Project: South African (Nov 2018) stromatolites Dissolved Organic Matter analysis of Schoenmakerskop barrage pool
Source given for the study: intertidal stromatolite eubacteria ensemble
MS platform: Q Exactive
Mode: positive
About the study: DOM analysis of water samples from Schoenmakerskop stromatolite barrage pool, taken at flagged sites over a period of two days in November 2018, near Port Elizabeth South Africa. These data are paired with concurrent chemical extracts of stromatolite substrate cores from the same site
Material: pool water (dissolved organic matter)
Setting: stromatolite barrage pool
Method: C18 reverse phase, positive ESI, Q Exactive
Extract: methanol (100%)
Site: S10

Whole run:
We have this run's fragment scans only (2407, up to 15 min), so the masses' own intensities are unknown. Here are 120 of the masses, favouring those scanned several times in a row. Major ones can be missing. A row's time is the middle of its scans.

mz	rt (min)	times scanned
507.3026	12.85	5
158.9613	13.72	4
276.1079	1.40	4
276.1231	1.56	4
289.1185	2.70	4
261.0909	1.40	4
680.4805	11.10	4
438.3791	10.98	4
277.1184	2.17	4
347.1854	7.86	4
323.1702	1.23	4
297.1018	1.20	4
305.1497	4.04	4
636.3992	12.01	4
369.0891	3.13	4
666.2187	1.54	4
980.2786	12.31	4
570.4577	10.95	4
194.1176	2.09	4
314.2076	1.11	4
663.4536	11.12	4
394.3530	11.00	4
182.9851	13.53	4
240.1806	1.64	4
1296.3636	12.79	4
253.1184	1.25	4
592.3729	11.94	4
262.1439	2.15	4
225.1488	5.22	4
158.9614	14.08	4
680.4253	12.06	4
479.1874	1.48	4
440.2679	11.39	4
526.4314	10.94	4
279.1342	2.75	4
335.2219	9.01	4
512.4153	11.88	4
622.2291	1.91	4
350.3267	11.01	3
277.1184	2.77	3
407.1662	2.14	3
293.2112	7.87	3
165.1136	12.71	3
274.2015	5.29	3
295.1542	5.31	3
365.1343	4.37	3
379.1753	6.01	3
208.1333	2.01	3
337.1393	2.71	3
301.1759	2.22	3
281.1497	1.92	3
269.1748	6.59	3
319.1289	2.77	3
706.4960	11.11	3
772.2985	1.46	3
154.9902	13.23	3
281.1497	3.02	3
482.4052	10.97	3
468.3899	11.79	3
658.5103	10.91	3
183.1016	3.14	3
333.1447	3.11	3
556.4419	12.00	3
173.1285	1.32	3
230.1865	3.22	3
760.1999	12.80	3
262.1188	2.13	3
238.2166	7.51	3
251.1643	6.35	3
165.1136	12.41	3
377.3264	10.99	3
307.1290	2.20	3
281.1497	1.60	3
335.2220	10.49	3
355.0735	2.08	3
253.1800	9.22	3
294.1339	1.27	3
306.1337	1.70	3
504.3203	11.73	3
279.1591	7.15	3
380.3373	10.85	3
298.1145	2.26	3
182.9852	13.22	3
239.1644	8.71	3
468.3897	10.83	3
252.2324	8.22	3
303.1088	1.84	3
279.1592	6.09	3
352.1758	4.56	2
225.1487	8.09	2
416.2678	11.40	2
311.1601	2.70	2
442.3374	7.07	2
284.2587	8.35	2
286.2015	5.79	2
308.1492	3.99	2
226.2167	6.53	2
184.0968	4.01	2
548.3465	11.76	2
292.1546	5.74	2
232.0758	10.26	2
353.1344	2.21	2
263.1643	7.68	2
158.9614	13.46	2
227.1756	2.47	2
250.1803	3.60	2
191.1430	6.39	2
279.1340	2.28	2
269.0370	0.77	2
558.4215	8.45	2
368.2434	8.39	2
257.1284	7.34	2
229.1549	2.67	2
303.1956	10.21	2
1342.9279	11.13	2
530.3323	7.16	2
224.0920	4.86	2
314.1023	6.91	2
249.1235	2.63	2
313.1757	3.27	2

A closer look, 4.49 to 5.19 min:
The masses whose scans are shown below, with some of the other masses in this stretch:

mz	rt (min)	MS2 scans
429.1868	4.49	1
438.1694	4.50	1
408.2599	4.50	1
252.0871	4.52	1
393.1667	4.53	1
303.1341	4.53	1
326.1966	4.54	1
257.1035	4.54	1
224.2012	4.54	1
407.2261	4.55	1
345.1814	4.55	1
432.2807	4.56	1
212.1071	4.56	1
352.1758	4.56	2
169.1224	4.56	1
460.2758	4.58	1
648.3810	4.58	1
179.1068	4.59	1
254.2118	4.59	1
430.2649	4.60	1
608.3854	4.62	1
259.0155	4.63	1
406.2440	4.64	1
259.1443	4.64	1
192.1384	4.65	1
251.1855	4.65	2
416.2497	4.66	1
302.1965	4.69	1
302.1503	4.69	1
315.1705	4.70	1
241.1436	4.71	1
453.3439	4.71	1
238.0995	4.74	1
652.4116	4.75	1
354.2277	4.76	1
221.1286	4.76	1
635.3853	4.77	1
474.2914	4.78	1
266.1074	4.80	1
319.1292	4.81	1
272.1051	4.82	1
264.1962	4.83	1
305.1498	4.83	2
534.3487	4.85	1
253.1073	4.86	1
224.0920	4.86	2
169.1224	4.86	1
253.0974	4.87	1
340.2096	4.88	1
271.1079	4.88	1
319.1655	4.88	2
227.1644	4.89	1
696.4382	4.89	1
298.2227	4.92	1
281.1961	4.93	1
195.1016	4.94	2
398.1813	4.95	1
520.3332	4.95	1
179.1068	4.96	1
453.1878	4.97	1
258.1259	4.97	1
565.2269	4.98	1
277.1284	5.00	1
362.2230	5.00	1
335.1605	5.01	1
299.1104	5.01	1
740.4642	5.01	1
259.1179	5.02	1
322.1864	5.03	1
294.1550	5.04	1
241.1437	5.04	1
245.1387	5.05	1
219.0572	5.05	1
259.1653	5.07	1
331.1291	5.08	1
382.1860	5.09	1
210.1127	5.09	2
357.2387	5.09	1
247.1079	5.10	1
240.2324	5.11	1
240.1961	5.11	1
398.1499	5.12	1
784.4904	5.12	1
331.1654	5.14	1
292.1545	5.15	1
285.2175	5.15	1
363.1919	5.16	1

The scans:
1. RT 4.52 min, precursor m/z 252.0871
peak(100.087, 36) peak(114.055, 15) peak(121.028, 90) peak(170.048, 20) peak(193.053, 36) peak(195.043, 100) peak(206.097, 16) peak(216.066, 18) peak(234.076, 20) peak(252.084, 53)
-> Ion C12H14NO5+, likely [M+H]+ of C12H13NO5; structure open.

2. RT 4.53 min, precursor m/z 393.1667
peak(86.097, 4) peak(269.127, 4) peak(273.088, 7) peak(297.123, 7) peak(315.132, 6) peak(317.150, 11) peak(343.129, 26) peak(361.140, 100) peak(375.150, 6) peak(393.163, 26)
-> Ranked ion formulas (unconfirmed): C19H25N2O7+ 0.26. Losses from the precursor: CH4O to 361.140.

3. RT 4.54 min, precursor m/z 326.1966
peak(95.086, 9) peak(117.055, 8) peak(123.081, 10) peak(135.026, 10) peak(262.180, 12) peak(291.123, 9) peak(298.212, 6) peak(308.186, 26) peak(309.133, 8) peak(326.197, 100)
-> Tentative composition C17H28NO5+. Confidence 0.84.
Assigned peaks:
  95.086: C7H11+
  117.055: C5H9O3+
  123.081: C8H11O+
  262.180: C16H24NO2+
  308.186: C17H26NO4+
  326.197: C17H28NO5+ precursor

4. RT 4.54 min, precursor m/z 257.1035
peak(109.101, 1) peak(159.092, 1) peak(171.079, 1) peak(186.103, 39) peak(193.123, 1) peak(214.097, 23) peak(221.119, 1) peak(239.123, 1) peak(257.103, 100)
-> Likely Lumiflavin, Cc1cc2nc3c(O)nc(=O)nc-3n(C)c2cc1C (C13H12N4O2, [M+H]+). Confidence 0.82. Likely class: Pteridines and derivatives.
Possible structures for C13H12N4O2 [M+H]+ (probability):
  Lumiflavin, Cc1cc2nc3c(O)nc(=O)nc-3n(C)c2cc1C: 0.82
  none of these: 0.18
Assigned peaks:
  186.103: C11H12N3+
  214.097: C12H12N3O+
  257.103: C13H13N4O2+ precursor

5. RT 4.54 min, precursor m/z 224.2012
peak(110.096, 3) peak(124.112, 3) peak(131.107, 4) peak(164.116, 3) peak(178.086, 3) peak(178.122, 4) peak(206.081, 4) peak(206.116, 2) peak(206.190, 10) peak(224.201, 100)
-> Ion C14H26NO+, likely [M+H]+ of C14H25NO; structure open.

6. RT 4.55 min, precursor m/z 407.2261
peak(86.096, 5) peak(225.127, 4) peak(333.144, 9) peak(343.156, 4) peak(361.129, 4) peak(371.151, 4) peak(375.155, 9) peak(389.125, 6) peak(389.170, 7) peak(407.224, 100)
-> Small ions: 86.096 C5H12N+.

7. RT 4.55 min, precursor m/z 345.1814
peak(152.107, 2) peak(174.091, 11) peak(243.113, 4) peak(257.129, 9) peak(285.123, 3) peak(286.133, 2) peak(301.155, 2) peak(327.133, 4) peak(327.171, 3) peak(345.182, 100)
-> Ion C19H25N2O4+, likely [M+H]+ of C19H24N2O4; structure open. Confidence 0.75.
Assigned peaks:
  152.107: C9H14NO+
  174.091: C11H12NO+
  243.113: C14H15N2O2+
  257.129: C15H17N2O2+
  285.123: C16H17N2O3+
  301.155: C17H21N2O3+
  327.171: C19H23N2O3+
  345.182: C19H25N2O4+ precursor

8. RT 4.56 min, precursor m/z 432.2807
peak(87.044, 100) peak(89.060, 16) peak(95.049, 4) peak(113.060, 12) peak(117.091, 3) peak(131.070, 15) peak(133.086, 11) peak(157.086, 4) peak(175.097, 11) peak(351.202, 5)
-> Likely Nonaethylene glycol, OCCOCCOCCOCCOCCOCCOCCOCCOCCO (C18H38O10, [M+NH4]+). Confidence 0.79. Likely class: Organooxygen compounds.
Possible structures for C18H38O10 [M+NH4]+ (probability):
  Nonaethylene glycol, OCCOCCOCCOCCOCCOCCOCCOCCOCCO: 0.79
  none of these: 0.21
Assigned peaks:
  87.044: C4H7O2+
  89.060: C4H9O2+ (*CCOCCO)
  113.060: C6H9O2+
  131.070: C6H11O3+
  133.086: C6H13O3+ (*CCOCCOCCO)
  175.097: C8H15O4+
  351.202: C16H31O8+

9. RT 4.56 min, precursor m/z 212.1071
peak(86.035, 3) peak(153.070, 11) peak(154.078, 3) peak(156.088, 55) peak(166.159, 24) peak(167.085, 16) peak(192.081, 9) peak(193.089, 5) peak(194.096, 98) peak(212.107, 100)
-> Ion C14H14NO+, likely [M+H]+ of C14H13NO; structure open. Confidence 0.74.
Possible structures for C14H13NO [M+H]+ (probability):
  2-amino-1-(4-phenylphenyl)ethanone, NCC(=O)c1ccc(-c2ccccc2)cc1: 0.23
  none of these: 0.77
Assigned peaks:
  153.070: C12H9+
  167.085: C13H11+
  194.096: C14H12N+
  212.107: C14H14NO+ precursor

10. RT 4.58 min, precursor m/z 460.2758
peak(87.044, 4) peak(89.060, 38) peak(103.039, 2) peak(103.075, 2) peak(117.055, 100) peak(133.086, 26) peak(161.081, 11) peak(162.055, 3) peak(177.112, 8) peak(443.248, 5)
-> Likely COC(=O)COCCOCCOCCOCCOCCOCCOCCOCCO (C19H38O11, [M+NH4]+). Confidence 0.74. Likely class: Carboxylic acids and derivatives.
Possible structures for C19H38O11 [M+NH4]+ (probability):
  COC(=O)COCCOCCOCCOCCOCCOCCOCCOCCO: 0.74
  O=C(O)CCOCCOCCOCCOCCOCCOCCOCCOCCO: 0.05
  none of these: 0.21
Assigned peaks:
  89.060: C4H9O2+ (*CCOCCO)
  117.055: C5H9O3+
  133.086: C6H13O3+ (*CCOCCOCCO)
  161.081: C7H13O4+
  177.112: C8H17O4+ (*CCOCCOCCOCCO)
  443.248: C19H39O11+

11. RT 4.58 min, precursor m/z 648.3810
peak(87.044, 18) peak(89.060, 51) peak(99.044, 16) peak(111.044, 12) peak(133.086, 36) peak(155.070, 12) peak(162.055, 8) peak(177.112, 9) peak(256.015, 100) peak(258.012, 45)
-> Ion C28H58NO15+, likely [M+NH4]+ of C28H54O15; structure open. A better scan would help confirm this. Confidence 0.90.
Possible structures for C28H54O15 [M+NH4]+ (probability):
  OCCOCCOCCOCCOCCOCCOC1COC2C(OCCOCCOCCOCCOCCO)COC12 (in silico): 0.11
  none of these: 0.89
Assigned peaks:
  87.044: C4H7O2+
  89.060: C4H9O2+
  99.044: C5H7O2+
  111.044: C6H7O2+
  133.086: C6H13O3+
  155.070: C8H11O3+
  162.055: C9H8NO2+
  177.112: C8H17O4+

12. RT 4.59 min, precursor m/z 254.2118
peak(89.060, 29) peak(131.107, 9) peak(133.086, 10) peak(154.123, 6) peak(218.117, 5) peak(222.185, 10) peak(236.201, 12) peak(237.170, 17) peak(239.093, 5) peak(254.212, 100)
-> Tentative composition C15H28NO2+. Confidence 0.84.
Assigned peaks:
  131.107: C7H15O2+
  154.123: C9H16NO+
  222.185: C14H24NO+
  236.201: C15H26NO+
  254.212: C15H28NO2+ precursor

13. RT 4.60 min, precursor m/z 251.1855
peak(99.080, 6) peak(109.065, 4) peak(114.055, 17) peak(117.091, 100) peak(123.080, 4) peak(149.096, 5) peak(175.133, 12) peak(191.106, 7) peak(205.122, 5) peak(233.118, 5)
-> Small ions: 117.091 C6H13O2+.

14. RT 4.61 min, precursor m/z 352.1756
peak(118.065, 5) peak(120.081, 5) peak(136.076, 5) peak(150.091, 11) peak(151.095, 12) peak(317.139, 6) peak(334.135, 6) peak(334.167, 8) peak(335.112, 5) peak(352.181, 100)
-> Losses from the precursor: H2O + NH3 to 317.139. Small ions: 150.091 C9H12NO+, 136.076 C8H10NO+, 120.081 C8H10N+, 118.065 C8H8N+.

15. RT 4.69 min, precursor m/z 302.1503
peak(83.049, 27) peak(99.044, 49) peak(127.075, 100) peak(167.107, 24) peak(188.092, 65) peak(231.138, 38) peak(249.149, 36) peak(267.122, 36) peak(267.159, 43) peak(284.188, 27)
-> Small ions: 167.107 C10H15O2+, 127.075 C7H11O2+, 99.044 C5H7O2+, 83.049 C5H7O+.

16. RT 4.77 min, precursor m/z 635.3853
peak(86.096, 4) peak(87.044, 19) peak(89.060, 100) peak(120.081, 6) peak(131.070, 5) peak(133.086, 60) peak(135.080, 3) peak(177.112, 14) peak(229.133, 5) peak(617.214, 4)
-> Likely HO-PEG14-OH, OCCOCCOCCOCCOCCOCCOCCOCCOCCOCCOCCOCCOCCOCCO (C28H58O15, [M+H]+). Confidence 0.81. Likely class: Organooxygen compounds.
Possible structures for C28H58O15 [M+H]+ (probability):
  HO-PEG14-OH, OCCOCCOCCOCCOCCOCCOCCOCCOCCOCCOCCOCCOCCOCCO: 0.81
  none of these: 0.19
Assigned peaks:
  87.044: C4H7O2+
  89.060: C4H9O2+ (*CCOCCO)
  131.070: C6H11O3+
  133.086: C6H13O3+ (*CCOCCOCCO)
  177.112: C8H17O4+ (*CCOCCOCCOCCO)

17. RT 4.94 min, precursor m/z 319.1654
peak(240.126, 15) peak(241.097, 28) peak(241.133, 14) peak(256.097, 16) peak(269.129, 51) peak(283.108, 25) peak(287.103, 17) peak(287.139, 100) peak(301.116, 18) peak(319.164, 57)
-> Tentative composition C17H23N2O4+. A better scan would help confirm this. Confidence 0.77.
Assigned peaks:
  240.126: C15H16N2O+•
  241.097: C14H13N2O2+
  241.133: C15H17N2O+
  256.097: C15H14NO3+
  269.129: C16H17N2O2+
  287.139: C16H19N2O3+
  319.164: C17H23N2O4+ precursor

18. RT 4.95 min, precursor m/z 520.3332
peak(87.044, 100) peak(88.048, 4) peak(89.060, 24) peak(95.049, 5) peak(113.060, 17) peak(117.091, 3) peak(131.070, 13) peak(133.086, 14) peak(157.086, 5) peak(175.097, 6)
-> Likely undecaethylene glycol, OCCOCCOCCOCCOCCOCCOCCOCCOCCOCCOCCO (C22H46O12, [M+NH4]+). Confidence 0.71. Likely class: Organooxygen compounds.
Possible structures for C22H46O12 [M+NH4]+ (probability):
  undecaethylene glycol, OCCOCCOCCOCCOCCOCCOCCOCCOCCOCCOCCO: 0.71
  none of these: 0.29
Assigned peaks:
  87.044: C4H7O2+
  89.060: C4H9O2+ (*CCOCCO)
  95.049: C6H7O+
  113.060: C6H9O2+
  131.070: C6H11O3+
  133.086: C6H13O3+ (*CCOCCOCCO)
  157.086: C8H13O3+
  175.097: C8H15O4+

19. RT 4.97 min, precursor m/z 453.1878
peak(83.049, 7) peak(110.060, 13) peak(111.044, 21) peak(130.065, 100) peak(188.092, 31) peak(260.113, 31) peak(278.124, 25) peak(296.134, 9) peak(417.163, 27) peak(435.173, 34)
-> Small ions: 130.065 C9H8N+, 111.044 C6H7O2+, 110.060 C6H8NO+, 83.049 C5H7O+.

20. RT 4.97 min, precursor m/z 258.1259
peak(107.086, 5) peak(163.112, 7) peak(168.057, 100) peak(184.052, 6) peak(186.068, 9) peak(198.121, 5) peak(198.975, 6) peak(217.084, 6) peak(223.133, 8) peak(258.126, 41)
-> Ranked ion formulas (unconfirmed): C13H21ClNO2+ 0.16. Small ions: 163.112 C11H15O+, 107.086 C8H11+.

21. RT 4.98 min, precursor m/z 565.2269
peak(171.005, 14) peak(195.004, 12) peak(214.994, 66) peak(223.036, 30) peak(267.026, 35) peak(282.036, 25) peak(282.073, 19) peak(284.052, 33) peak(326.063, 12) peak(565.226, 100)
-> Tentative composition C25H37N6O5S2+. Confidence 0.61.
Assigned peaks:
  282.073: C12H16N3OS2+
  326.063: C13H16N3O3S2+
  565.226: C25H37N6O5S2+ precursor

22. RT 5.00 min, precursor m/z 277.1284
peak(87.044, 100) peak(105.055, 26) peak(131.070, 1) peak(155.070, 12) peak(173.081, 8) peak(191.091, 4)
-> [M+H]+ of C12H20O7; best candidate, uncertain: 3R-[3R-(3R-Hydroxybutyryloxy)-butyryloxy)buteric acid, CC(O)CC(=O)OC(C)CC(=O)OC(C)CC(=O)O. Confidence 0.54.
Possible structures for C12H20O7 [M+H]+ (probability):
  3R-[3R-(3R-Hydroxybutyryloxy)-butyryloxy)buteric acid, CC(O)CC(=O)OC(C)CC(=O)OC(C)CC(=O)O: 0.54
  none of these: 0.46
Assigned peaks:
  87.044: C4H7O2+
  105.055: C4H9O3+
  155.070: C8H11O3+
  173.081: C8H13O4+

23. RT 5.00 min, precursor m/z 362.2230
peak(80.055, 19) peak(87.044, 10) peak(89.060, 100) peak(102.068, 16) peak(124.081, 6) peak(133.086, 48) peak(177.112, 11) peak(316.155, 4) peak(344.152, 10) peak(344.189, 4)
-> Small ions: 133.086 C6H13O3+, 89.060 C4H9O2+, 87.044 C4H7O2+.

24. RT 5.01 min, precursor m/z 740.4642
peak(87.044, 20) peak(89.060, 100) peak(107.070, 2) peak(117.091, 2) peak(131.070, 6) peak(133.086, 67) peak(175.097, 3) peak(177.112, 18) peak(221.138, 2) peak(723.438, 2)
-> Likely HO-PEG16-OH, OCCOCCOCCOCCOCCOCCOCCOCCOCCOCCOCCOCCOCCOCCOCCOCCO (C32H66O17, [M+NH4]+). Confidence 0.84. Likely class: Organooxygen compounds.
Possible structures for C32H66O17 [M+NH4]+ (probability):
  HO-PEG16-OH, OCCOCCOCCOCCOCCOCCOCCOCCOCCOCCOCCOCCOCCOCCOCCOCCO: 0.84
  none of these: 0.16
Assigned peaks:
  87.044: C4H7O2+
  89.060: C4H9O2+ (*CCOCCO)
  131.070: C6H11O3+
  133.086: C6H13O3+ (*CCOCCOCCO)
  177.112: C8H17O4+ (*CCOCCOCCOCCO)

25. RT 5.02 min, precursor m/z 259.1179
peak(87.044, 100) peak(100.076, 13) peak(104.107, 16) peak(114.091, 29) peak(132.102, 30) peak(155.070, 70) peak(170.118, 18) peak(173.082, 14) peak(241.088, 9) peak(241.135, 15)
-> Tentative composition C12H19O6+. Confidence 0.51.
Possible structures for C12H18O6 [M+H]+ (probability):
  4,8,12-trimethyl-1,5,9-trioxacyclododecane-2,6,10-trione, CC1CC(=O)OC(C)CC(=O)OC(C)CC(=O)O1: 0.10
  CC(=O)C1(C)CC2(O)OC(C)(C(C)=O)OC2(C)O1: 0.09
  none of these: 0.81
Assigned peaks:
  87.044: C4H7O2+
  155.070: C8H11O3+
  173.082: C8H13O4+

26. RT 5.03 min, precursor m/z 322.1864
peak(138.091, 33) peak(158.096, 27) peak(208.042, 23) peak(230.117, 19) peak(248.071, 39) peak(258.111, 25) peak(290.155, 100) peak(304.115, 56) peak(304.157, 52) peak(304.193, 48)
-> Tentative composition C14H28NO7+. This spectrum alone may not be enough to confirm it.

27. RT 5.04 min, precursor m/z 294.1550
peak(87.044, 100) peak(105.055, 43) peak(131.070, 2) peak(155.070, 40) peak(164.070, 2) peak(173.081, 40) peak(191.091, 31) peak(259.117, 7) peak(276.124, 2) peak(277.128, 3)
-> Comes out with scan 22, and together they fit one molecule, C12H20O7, as [M+H]+ there and [M+NH4]+ here. [M+NH4]+ of C12H20O7; best candidate, uncertain: 3R-[3R-(3R-Hydroxybutyryloxy)-butyryloxy)buteric acid, CC(O)CC(=O)OC(C)CC(=O)OC(C)CC(=O)O. Confidence 0.70. Likely class: Carboxylic acids and derivatives.
Possible structures for C12H20O7 [M+NH4]+ (probability):
  3R-[3R-(3R-Hydroxybutyryloxy)-butyryloxy)buteric acid, CC(O)CC(=O)OC(C)CC(=O)OC(C)CC(=O)O: 0.70
  none of these: 0.30
Assigned peaks:
  87.044: C4H7O2+
  105.055: C4H9O3+
  155.070: C8H11O3+
  173.081: C8H13O4+
  191.091: C8H15O5+
  259.117: C12H19O6+

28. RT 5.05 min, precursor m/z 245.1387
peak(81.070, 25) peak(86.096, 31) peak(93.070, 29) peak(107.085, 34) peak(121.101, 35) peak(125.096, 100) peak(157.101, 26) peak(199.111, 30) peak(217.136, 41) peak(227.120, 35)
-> Small ions: 125.096 C8H13O+, 107.085 C8H11+, 93.070 C7H9+, 86.096 C5H12N+, 81.070 C6H9+.

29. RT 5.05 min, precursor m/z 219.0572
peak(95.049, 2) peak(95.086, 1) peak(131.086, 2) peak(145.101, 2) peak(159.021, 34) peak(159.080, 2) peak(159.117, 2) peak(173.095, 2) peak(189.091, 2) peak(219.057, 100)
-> Composition C12H12O2P+; not identified further.

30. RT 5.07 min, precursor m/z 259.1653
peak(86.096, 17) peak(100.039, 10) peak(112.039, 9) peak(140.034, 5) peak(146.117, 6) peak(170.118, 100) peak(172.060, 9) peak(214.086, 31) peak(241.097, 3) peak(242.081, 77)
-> Ion C12H23N2O4+, likely [M+H]+ of C12H22N2O4; structure open. Confidence 0.87. Likely class: Carboxylic acids and derivatives.
Possible structures for C12H22N2O4 [M+H]+ (probability):
  CC(C)CCNC(=O)CCC(=O)NC(C)C(=O)O: 0.23
  2-[[4-oxo-4-(pentylamino)butanoyl]amino]propanoic acid, CCCCCNC(=O)CCC(=O)NC(C)C(=O)O: 0.18
  none of these: 0.59
Assigned peaks:
  86.096: C5H12N+
  100.039: C4H6NO2+
  112.039: C5H6NO2+
  140.034: C6H6NO3+
  146.117: C7H16NO2+
  170.118: C9H16NO2+
  172.060: C7H10NO4+

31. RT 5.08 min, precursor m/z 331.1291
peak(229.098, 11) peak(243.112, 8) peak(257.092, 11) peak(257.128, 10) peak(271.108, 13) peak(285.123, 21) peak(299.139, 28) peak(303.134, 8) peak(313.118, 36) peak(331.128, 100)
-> Composition C17H19N2O5+; not identified further. A better scan would help confirm this. Confidence 0.96.
Assigned peaks:
  243.112: C14H15N2O2+
  257.092: C14H13N2O3+
  257.128: C15H17N2O2+
  271.108: C15H15N2O3+
  285.123: C16H17N2O3+
  303.134: C16H19N2O4+
  313.118: C17H17N2O4+
  331.128: C17H19N2O5+ precursor

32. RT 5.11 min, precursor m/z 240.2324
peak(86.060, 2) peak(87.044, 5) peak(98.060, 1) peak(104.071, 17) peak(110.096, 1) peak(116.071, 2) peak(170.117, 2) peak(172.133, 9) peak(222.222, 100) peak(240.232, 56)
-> Tentative composition C15H30NO+. Confidence 0.85.
Assigned peaks:
  222.222: C15H28N+
  240.232: C15H30NO+ precursor

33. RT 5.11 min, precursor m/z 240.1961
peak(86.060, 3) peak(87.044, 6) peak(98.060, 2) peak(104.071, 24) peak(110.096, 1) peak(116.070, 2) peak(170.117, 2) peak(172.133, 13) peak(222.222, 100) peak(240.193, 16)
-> Ion C14H26NO2+, likely [M+H]+ of C14H25NO2; structure open.

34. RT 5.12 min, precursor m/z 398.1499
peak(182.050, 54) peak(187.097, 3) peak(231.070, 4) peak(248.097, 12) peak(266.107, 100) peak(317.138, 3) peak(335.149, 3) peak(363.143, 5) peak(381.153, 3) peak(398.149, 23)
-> [M+H]+ of C16H23N5O5S; a weak lead is 2-Methylthioribosyl-trans-zeatin, CSc1nc(NCC=C(C)CO)c2ncn(C3OC(CO)C(O)C3O)c2n1 or something close to it. Confidence 0.51.
Possible structures for C16H23N5O5S [M+H]+ (probability):
  2-Methylthioribosyl-trans-zeatin, CSc1nc(NCC=C(C)CO)c2ncn(C3OC(CO)C(O)C3O)c2n1: 0.27
  none of these: 0.73
Assigned peaks:
  182.050: C6H8N5S+
  231.070: C11H11N4S+
  248.097: C11H14N5S+
  266.107: C11H16N5OS+
  398.149: C16H24N5O5S+ precursor

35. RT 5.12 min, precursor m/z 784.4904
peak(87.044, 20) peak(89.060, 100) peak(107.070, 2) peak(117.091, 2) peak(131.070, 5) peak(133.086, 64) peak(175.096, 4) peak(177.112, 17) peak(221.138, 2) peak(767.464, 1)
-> Likely HO-PEG17-OH, OCCOCCOCCOCCOCCOCCOCCOCCOCCOCCOCCOCCOCCOCCOCCOCCOCCO (C34H70O18, [M+NH4]+). Confidence 0.87. Likely class: Organooxygen compounds.
Possible structures for C34H70O18 [M+NH4]+ (probability):
  HO-PEG17-OH, OCCOCCOCCOCCOCCOCCOCCOCCOCCOCCOCCOCCOCCOCCOCCOCCOCCO: 0.87
  none of these: 0.13
Assigned peaks:
  87.044: C4H7O2+
  89.060: C4H9O2+ (*CCOCCO)
  131.070: C6H11O3+
  133.086: C6H13O3+ (*CCOCCOCCO)
  175.096: C8H15O4+
  177.112: C8H17O4+ (*CCOCCOCCOCCO)

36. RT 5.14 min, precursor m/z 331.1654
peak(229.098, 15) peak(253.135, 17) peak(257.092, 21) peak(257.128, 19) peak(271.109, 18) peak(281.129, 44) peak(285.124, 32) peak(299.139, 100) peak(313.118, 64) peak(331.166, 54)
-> Ion C18H23N2O4+, likely [M+H]+ of C18H22N2O4; structure open. Confidence 0.77.
Assigned peaks:
  257.092: C14H13N2O3+
  257.128: C15H17N2O2+
  271.109: C15H15N2O3+
  281.129: C17H17N2O2+
  285.124: C16H17N2O3+
  299.139: C17H19N2O3+
  331.166: C18H23N2O4+ precursor

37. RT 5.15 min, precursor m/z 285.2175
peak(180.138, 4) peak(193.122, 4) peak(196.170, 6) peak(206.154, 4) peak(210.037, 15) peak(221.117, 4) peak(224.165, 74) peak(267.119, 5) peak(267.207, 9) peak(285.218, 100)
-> Tentative composition C15H29N2O3+. This spectrum alone may not be enough to confirm it. Confidence 0.59.
Assigned peaks:
  180.138: C11H18NO+
  193.122: C12H17O2+
  196.170: C12H22NO+
  206.154: C13H20NO+
  224.165: C13H22NO2+
  267.207: C15H27N2O2+
  285.218: C15H29N2O3+ precursor

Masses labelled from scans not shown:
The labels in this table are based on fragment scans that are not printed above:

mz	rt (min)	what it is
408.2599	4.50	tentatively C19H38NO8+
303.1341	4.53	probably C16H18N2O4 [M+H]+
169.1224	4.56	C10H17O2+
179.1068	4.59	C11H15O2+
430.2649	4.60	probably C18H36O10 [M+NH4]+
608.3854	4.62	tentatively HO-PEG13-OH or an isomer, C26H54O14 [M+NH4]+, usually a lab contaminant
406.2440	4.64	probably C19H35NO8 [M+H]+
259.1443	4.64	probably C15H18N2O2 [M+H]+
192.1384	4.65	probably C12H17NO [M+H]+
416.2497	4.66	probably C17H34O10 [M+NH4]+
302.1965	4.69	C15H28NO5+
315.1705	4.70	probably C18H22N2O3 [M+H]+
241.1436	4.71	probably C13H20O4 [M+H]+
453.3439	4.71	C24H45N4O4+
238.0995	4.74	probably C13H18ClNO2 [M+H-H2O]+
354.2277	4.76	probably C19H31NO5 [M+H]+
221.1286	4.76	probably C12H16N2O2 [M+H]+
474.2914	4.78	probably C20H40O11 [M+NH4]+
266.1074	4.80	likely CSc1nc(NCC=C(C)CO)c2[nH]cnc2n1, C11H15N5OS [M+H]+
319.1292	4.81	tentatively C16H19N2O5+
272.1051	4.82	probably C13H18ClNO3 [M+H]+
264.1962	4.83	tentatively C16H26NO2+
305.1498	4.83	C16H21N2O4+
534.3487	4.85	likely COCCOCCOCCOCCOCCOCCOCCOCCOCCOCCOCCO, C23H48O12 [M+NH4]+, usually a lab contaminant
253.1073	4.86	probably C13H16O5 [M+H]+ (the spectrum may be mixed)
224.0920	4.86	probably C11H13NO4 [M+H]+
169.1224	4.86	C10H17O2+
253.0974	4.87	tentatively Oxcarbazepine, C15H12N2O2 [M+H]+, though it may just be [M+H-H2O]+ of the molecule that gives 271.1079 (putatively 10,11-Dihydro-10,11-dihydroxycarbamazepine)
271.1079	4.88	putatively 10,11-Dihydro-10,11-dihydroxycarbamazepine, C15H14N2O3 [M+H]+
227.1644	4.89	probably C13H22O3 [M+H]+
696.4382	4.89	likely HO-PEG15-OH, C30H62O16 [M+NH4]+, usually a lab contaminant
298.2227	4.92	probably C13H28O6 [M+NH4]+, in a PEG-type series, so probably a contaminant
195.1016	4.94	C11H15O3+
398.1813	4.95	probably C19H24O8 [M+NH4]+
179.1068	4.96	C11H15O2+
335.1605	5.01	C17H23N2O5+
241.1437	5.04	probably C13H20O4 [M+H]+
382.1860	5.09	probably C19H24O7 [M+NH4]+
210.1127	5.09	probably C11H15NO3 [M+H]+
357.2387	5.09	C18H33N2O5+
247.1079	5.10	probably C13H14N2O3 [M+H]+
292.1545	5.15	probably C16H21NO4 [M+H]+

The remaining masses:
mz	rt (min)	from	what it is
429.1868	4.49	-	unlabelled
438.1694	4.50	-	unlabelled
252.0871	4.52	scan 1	probably C12H13NO5 [M+H]+
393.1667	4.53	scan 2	unlabelled
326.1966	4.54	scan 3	tentatively C17H28NO5+
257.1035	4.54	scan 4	likely Lumiflavin, C13H12N4O2 [M+H]+
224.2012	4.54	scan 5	probably C14H25NO [M+H]+
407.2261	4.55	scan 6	unlabelled
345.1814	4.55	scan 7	probably C19H24N2O4 [M+H]+
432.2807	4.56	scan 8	likely Nonaethylene glycol, C18H38O10 [M+NH4]+, usually a lab contaminant
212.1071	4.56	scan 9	probably C14H13NO [M+H]+
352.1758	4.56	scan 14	unlabelled
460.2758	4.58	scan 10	likely COC(=O)COCCOCCOCCOCCOCCOCCOCCOCCO, C19H38O11 [M+NH4]+, usually a lab contaminant
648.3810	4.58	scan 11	probably C28H54O15 [M+NH4]+
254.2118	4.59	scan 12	tentatively C15H28NO2+
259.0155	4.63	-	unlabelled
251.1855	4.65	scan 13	unlabelled
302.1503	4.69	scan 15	unlabelled
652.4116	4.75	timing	probably [M+NH4]+ of the molecule that gives 635.3853 (likely HO-PEG14-OH), usually a lab contaminant
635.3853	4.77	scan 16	likely HO-PEG14-OH, C28H58O15 [M+H]+, usually a lab contaminant
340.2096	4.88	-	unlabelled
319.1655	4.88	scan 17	tentatively C17H23N2O4+
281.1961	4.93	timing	probably [M+H]+ of the molecule that gives 298.2227 (C13H28O6), in a PEG-type series, so probably a contaminant
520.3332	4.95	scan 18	likely undecaethylene glycol, C22H46O12 [M+NH4]+, usually a lab contaminant
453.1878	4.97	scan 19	unlabelled
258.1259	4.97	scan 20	unlabelled
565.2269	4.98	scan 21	tentatively C25H37N6O5S2+
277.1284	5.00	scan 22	tentatively 3R-[3R-(3R-Hydroxybutyryloxy)-butyryloxy)buteric acid, C12H20O7 [M+H]+
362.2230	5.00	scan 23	unlabelled
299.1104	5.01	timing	probably [M+Na]+ of the molecule that gives 277.1284 (C12H20O7)
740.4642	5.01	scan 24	likely HO-PEG16-OH, C32H66O17 [M+NH4]+, usually a lab contaminant
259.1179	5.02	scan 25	tentatively C12H19O6+
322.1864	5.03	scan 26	tentatively C14H28NO7+
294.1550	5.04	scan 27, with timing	probably [M+NH4]+ of the molecule that gives 277.1284 (C12H20O7)
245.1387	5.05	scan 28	unlabelled
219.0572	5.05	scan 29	probably C12H12O2P+
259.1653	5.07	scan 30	probably C12H22N2O4 [M+H]+
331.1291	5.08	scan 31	probably C17H19N2O5+
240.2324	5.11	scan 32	tentatively C15H30NO+
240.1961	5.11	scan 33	probably C14H25NO2 [M+H]+
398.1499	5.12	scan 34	tentatively 2-Methylthioribosyl-trans-zeatin or an isomer, C16H23N5O5S [M+H]+
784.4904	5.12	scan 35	likely HO-PEG17-OH, C34H70O18 [M+NH4]+, usually a lab contaminant
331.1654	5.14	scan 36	probably C18H22N2O4 [M+H]+
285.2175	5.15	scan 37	tentatively C15H29N2O3+
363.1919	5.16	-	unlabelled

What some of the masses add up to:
- At 4.77 min, 2 masses probably come from one molecule, likely HO-PEG14-OH (C28H58O15), usually a lab contaminant: 635.3853 [M+H]+ and 652.4116 [M+NH4]+.
- At 4.92 min, 2 masses probably come from one molecule, C13H28O6, in a PEG-type series, so probably a contaminant: 298.2227 [M+NH4]+ and 281.1961 [M+H]+.
- At 5.00 min, 3 masses probably come from one molecule, tentatively 3R-[3R-(3R-Hydroxybutyryloxy)-butyryloxy)buteric acid (C12H20O7): 277.1284 [M+H]+, 299.1104 [M+Na]+ and 294.1550 [M+NH4]+.